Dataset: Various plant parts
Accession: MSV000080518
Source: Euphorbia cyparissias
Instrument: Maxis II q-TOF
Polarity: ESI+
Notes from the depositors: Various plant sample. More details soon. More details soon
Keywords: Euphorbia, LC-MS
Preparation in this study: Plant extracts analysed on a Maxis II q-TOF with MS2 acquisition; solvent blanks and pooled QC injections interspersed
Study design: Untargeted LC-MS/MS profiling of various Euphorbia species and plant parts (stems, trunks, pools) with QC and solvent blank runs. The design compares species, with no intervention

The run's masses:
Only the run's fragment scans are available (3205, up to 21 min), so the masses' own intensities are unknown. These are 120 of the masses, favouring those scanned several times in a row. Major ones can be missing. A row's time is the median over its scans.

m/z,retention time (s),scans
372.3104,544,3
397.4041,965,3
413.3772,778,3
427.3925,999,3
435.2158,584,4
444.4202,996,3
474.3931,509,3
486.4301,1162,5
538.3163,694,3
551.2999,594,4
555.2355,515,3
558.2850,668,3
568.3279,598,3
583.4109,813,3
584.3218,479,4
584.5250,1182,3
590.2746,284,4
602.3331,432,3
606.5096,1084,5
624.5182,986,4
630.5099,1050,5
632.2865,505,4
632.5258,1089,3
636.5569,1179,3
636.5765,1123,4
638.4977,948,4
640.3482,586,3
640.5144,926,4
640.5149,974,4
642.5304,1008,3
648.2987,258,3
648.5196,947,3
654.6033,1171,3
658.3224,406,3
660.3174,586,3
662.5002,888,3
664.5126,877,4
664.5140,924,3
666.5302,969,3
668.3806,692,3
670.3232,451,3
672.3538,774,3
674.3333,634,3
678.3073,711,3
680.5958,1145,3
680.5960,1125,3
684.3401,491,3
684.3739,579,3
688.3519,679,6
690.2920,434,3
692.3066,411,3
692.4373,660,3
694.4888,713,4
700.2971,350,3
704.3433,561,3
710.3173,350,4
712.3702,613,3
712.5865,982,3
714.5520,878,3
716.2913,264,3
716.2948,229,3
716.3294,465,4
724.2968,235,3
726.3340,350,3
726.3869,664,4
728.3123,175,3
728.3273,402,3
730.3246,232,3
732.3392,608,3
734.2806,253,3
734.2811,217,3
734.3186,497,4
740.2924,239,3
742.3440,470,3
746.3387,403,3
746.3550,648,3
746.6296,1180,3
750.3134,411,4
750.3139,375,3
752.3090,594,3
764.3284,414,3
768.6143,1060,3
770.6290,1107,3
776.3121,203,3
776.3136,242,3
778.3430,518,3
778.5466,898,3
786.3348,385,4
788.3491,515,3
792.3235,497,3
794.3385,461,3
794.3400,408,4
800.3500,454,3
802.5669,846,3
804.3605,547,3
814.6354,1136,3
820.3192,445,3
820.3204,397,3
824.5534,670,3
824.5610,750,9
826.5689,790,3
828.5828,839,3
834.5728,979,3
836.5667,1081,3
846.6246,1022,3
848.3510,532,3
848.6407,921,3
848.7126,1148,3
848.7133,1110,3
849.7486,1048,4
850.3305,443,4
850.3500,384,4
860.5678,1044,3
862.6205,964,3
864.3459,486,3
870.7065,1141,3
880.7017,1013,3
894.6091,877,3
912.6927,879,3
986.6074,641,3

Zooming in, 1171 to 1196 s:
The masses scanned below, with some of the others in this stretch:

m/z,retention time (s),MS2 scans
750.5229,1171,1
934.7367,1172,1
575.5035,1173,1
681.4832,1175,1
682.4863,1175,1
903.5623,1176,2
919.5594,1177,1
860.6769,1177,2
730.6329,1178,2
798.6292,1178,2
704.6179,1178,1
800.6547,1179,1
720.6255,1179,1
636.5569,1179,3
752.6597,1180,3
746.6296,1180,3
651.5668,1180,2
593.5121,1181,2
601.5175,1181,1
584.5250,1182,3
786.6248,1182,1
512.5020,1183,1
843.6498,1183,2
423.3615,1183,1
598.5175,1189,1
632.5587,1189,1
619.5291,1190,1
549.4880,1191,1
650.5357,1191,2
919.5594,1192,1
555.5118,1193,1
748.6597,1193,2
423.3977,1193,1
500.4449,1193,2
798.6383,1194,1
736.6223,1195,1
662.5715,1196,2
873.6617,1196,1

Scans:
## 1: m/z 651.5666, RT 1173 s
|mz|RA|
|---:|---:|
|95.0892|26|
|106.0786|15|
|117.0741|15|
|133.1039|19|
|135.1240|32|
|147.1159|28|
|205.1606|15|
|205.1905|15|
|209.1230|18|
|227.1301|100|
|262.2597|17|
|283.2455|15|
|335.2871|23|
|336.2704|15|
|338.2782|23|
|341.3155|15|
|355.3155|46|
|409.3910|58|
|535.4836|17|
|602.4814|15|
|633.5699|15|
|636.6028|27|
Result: No confident match or formula.

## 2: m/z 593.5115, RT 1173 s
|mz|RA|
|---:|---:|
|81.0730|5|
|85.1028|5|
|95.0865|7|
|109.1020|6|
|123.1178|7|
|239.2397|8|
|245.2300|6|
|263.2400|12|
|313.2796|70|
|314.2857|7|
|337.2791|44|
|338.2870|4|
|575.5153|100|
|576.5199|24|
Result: The ion is C37H69O5+. A better scan would help confirm this. Some main peaks are unassigned, so the spectrum may be mixed.

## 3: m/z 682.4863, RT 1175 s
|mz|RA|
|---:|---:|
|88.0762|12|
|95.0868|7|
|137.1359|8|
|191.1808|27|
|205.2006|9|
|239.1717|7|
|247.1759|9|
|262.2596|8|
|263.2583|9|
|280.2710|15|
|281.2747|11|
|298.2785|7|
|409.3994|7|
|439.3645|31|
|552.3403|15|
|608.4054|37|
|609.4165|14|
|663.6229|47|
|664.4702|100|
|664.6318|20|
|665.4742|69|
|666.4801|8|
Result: Low-mass fragments fit 95.0868 C7H11+, 88.0762 C4H10NO+.

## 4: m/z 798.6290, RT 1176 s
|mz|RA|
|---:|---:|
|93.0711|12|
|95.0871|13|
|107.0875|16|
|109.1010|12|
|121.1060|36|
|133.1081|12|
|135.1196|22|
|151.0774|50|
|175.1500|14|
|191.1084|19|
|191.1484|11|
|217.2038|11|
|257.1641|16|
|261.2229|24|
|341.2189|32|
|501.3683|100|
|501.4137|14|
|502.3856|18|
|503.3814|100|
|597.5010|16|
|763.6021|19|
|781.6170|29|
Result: Low-mass fragments fit 109.1010 C8H13+, 93.0711 C7H9+.

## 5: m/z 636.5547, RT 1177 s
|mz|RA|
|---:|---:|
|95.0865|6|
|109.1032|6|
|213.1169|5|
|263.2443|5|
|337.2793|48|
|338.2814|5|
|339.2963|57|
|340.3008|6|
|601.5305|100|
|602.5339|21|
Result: The ion is C39H74NO5+. Some main peaks are unassigned, so the spectrum may be mixed.

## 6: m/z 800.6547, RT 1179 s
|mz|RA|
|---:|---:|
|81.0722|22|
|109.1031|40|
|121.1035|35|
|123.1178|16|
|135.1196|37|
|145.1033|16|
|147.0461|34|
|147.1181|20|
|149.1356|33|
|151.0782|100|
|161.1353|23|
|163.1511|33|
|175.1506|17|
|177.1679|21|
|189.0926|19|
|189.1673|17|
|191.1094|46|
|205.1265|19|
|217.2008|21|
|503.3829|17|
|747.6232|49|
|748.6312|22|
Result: Low-mass fragments fit 147.1181 C11H15+, 123.1178 C9H15+.

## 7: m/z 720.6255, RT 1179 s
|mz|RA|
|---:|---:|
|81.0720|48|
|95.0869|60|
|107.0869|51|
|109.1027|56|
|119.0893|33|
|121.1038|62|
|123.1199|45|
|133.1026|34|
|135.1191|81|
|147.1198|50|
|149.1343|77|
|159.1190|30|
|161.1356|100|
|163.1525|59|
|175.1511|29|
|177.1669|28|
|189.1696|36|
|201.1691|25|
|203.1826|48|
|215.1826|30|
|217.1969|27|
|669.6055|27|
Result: Best ion formula, uncertain: C48H82NO3+. Some main peaks are unassigned, so the spectrum may be mixed.

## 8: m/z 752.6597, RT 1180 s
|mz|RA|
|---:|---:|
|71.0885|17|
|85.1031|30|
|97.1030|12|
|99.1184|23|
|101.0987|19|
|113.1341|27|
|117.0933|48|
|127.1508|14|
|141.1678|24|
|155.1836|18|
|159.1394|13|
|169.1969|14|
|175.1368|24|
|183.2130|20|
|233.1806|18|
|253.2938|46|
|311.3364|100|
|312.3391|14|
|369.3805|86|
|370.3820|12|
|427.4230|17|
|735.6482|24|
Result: Best ion formula, uncertain: C42H90NO9+. A better scan would help confirm this. Some main peaks are unassigned, so the spectrum may be mixed.

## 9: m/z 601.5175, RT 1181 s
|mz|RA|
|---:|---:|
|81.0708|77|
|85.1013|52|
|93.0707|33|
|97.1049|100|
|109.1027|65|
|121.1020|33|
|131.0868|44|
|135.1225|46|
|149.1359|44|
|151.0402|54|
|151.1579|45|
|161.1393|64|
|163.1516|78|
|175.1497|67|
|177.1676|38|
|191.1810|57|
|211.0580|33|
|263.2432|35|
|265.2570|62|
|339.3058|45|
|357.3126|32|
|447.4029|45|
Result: Low-mass fragments fit 161.1393 C6H17N4O+, 131.0868 C10H11+, 121.1020 C9H13+, 93.0707 C7H9+, 85.1013 C6H13+, 81.0708 C6H9+.

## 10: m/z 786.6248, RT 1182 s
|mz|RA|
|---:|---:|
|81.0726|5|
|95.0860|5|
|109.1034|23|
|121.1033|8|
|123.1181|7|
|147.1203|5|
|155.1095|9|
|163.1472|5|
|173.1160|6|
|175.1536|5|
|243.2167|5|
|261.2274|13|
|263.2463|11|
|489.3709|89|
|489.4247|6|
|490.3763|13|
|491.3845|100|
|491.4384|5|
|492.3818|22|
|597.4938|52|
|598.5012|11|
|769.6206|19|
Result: Low-mass fragments fit 123.1181 C9H15+, 95.0860 C7H11+.

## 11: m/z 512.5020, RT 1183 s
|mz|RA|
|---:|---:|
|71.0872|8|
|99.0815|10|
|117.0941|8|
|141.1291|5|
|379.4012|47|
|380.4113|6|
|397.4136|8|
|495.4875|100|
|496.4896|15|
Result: Best ion formula, uncertain: C32H66NO3+. Some main peaks are unassigned, so the spectrum may be mixed.

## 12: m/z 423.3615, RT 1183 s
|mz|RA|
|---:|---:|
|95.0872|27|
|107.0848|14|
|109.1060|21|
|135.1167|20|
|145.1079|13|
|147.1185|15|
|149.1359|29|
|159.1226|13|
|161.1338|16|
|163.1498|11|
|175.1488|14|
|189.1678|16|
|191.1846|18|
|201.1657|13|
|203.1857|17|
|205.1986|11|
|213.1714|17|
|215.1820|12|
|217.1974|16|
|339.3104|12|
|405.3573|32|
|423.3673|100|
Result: Low-mass fragments fit 135.1167 C10H15+.

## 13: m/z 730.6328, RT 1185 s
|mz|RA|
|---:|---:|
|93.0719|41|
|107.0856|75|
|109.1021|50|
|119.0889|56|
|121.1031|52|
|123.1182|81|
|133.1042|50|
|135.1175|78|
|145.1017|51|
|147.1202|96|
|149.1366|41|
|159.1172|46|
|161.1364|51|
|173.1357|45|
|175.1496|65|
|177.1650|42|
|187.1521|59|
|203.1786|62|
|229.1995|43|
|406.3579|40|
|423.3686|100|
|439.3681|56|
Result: Best ion formula, uncertain: C46H84NO5+. A better scan would help confirm this.

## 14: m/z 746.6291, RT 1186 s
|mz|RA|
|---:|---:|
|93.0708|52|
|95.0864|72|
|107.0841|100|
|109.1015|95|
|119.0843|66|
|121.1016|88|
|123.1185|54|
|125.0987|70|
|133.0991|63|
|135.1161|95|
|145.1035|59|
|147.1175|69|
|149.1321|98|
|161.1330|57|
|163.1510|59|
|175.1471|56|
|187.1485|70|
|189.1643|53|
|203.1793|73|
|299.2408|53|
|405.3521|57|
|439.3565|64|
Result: The ion is C46H84NO6+. (p = 0.97).
Assigned peaks: 93.0708 C7H9+; 95.0864 C7H11+; 109.1015 C8H13+; 119.0843 C9H11+; 121.1016 C9H13+; 135.1161 C10H15+; 147.1175 C11H15+; 149.1321 C11H17+; 161.1330 C12H17+; 175.1471 C13H19+; 187.1485 C14H19+; 189.1643 C14H21+; 203.1793 C15H23+; 405.3521 C30H45+

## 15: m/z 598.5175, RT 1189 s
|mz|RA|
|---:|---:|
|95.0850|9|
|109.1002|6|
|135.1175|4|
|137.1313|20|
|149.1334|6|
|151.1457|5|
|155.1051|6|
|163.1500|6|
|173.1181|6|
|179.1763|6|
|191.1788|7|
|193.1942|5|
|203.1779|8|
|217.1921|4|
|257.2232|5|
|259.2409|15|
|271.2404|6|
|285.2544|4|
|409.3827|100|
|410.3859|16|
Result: Likely formula C39H64O3 ([M+NH4]+, ion C39H68NO3+). (p = 0.87).
Assigned peaks: 95.0850 C7H11+; 109.1002 C8H13+; 135.1175 C10H15+; 137.1313 C10H17+; 149.1334 C11H17+; 173.1181 C9H17O3+; 191.1788 C14H23+; 193.1942 C14H25+; 203.1779 C15H23+; 259.2409 C19H31+; 271.2404 C20H31+; 409.3827 C30H49+

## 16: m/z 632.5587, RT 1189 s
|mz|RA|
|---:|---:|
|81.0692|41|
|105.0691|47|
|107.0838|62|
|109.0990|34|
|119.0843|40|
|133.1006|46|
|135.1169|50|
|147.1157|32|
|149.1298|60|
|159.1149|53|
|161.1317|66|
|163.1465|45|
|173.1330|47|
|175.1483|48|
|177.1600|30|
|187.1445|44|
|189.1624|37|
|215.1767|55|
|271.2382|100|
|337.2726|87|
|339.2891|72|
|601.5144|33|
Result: Best ion formula, uncertain: C40H74NO4+. (p = 0.58).
Assigned peaks: 81.0692 C6H9+; 105.0691 C8H9+; 119.0843 C9H11+; 133.1006 C10H13+; 135.1169 C10H15+; 147.1157 C11H15+; 161.1317 C12H17+; 173.1330 C13H17+; 175.1483 C13H19+; 189.1624 C14H21+; 337.2726 C21H37O3+; 339.2891 C21H39O3+; 601.5144 C39H69O4+ loss of CH5N

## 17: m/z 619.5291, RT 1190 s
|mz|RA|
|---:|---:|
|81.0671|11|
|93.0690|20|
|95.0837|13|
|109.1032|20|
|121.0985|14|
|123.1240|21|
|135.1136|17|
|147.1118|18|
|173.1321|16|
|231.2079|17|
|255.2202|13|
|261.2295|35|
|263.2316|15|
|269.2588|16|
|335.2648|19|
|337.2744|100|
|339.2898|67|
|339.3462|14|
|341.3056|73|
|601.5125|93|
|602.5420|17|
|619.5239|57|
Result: Low-mass fragments fit 147.1118 C6H15N2O2+.

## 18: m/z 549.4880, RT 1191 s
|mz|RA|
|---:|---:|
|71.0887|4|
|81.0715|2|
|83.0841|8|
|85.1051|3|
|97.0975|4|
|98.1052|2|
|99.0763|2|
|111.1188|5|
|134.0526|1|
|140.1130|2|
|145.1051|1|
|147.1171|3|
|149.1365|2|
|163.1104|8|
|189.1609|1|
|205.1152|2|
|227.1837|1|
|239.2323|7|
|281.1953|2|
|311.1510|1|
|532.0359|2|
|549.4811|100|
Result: Low-mass fragments fit 147.1171 C11H15+.

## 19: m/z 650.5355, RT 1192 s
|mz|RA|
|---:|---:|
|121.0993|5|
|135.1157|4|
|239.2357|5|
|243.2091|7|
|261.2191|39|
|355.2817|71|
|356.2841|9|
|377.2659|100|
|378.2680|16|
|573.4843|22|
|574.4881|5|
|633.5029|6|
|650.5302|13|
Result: Likely formula C39H68O6 ([M+NH4]+, ion C39H72NO6+). (p = 0.99).
Assigned peaks: 135.1157 C10H15+; 239.2357 C16H31O+; 243.2091 C18H27+; 355.2817 C21H39O4+; 377.2659 C23H37O4+; 573.4843 C37H65O4+ loss of C2H7NO2; 650.5302 precursor

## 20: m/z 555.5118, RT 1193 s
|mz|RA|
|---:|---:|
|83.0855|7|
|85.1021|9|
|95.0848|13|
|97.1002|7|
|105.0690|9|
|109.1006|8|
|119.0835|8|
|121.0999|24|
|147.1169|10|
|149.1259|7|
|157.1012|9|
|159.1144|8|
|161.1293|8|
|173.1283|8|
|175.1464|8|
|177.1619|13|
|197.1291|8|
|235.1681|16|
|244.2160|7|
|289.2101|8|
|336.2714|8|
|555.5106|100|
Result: Low-mass fragments fit 157.1012 C12H13+, 147.1169 C11H15+, 97.1002 C7H13+, 85.1021 C6H13+, 83.0855 C6H11+.

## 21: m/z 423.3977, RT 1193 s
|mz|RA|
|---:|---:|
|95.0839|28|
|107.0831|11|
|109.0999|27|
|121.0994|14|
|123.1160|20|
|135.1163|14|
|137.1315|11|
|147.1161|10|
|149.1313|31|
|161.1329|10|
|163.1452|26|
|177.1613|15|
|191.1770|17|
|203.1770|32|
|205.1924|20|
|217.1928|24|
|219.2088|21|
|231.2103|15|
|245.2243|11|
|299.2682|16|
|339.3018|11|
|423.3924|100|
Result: Low-mass fragments fit 161.1329 C12H17+.

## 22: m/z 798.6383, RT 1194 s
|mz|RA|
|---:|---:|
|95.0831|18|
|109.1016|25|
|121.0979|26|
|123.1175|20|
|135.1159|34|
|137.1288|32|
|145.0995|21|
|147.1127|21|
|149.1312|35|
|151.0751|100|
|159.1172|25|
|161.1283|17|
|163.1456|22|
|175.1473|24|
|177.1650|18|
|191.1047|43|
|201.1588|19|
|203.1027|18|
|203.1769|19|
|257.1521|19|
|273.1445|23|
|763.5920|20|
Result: Low-mass fragments fit 159.1172 C12H15+, 123.1175 C9H15+, 109.1016 C8H13+.

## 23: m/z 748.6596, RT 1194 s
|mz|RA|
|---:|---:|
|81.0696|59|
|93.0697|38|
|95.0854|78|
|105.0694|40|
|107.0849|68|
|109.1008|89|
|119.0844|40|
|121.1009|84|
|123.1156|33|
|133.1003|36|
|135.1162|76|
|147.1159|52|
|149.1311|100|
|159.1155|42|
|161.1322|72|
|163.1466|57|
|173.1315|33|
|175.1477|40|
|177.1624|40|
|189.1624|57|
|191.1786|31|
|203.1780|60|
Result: Low-mass fragments fit 161.1322 C12H17+, 121.1009 C9H13+, 109.1008 C8H13+, 105.0694 C8H9+, 95.0854 C7H11+, 93.0697 C7H9+, 81.0696 C6H9+.

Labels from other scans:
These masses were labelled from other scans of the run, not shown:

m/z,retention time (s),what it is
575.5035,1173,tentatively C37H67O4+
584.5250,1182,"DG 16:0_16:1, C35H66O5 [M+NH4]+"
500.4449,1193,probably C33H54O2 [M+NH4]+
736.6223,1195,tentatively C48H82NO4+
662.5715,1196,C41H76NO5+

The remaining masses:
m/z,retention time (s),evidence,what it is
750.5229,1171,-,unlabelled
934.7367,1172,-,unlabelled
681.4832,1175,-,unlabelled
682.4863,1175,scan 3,unlabelled
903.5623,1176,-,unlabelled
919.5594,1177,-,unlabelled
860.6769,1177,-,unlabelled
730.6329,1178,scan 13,tentatively C46H84NO5+
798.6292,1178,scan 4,unlabelled
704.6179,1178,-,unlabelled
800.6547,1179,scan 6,unlabelled
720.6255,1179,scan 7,tentatively C48H82NO3+ (the spectrum may be mixed)
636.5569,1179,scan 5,probably C39H74NO5+ (the spectrum may be mixed)
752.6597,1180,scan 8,tentatively C42H90NO9+ (the spectrum may be mixed)
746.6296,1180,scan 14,C46H84NO6+
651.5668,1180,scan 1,unlabelled
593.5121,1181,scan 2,probably C37H69O5+ (the spectrum may be mixed)
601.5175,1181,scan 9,unlabelled
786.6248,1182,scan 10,unlabelled
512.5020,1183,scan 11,tentatively C32H66NO3+ (the spectrum may be mixed)
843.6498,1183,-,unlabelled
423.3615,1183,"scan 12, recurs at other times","unlabelled (perhaps background, or a peak's tail)"
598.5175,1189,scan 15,probably C39H64O3 [M+NH4]+
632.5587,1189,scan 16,tentatively C40H74NO4+
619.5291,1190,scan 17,unlabelled
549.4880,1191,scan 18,unlabelled
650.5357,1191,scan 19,probably C39H68O6 [M+NH4]+
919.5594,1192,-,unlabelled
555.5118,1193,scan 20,unlabelled
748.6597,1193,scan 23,unlabelled
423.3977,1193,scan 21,unlabelled
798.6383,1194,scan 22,unlabelled
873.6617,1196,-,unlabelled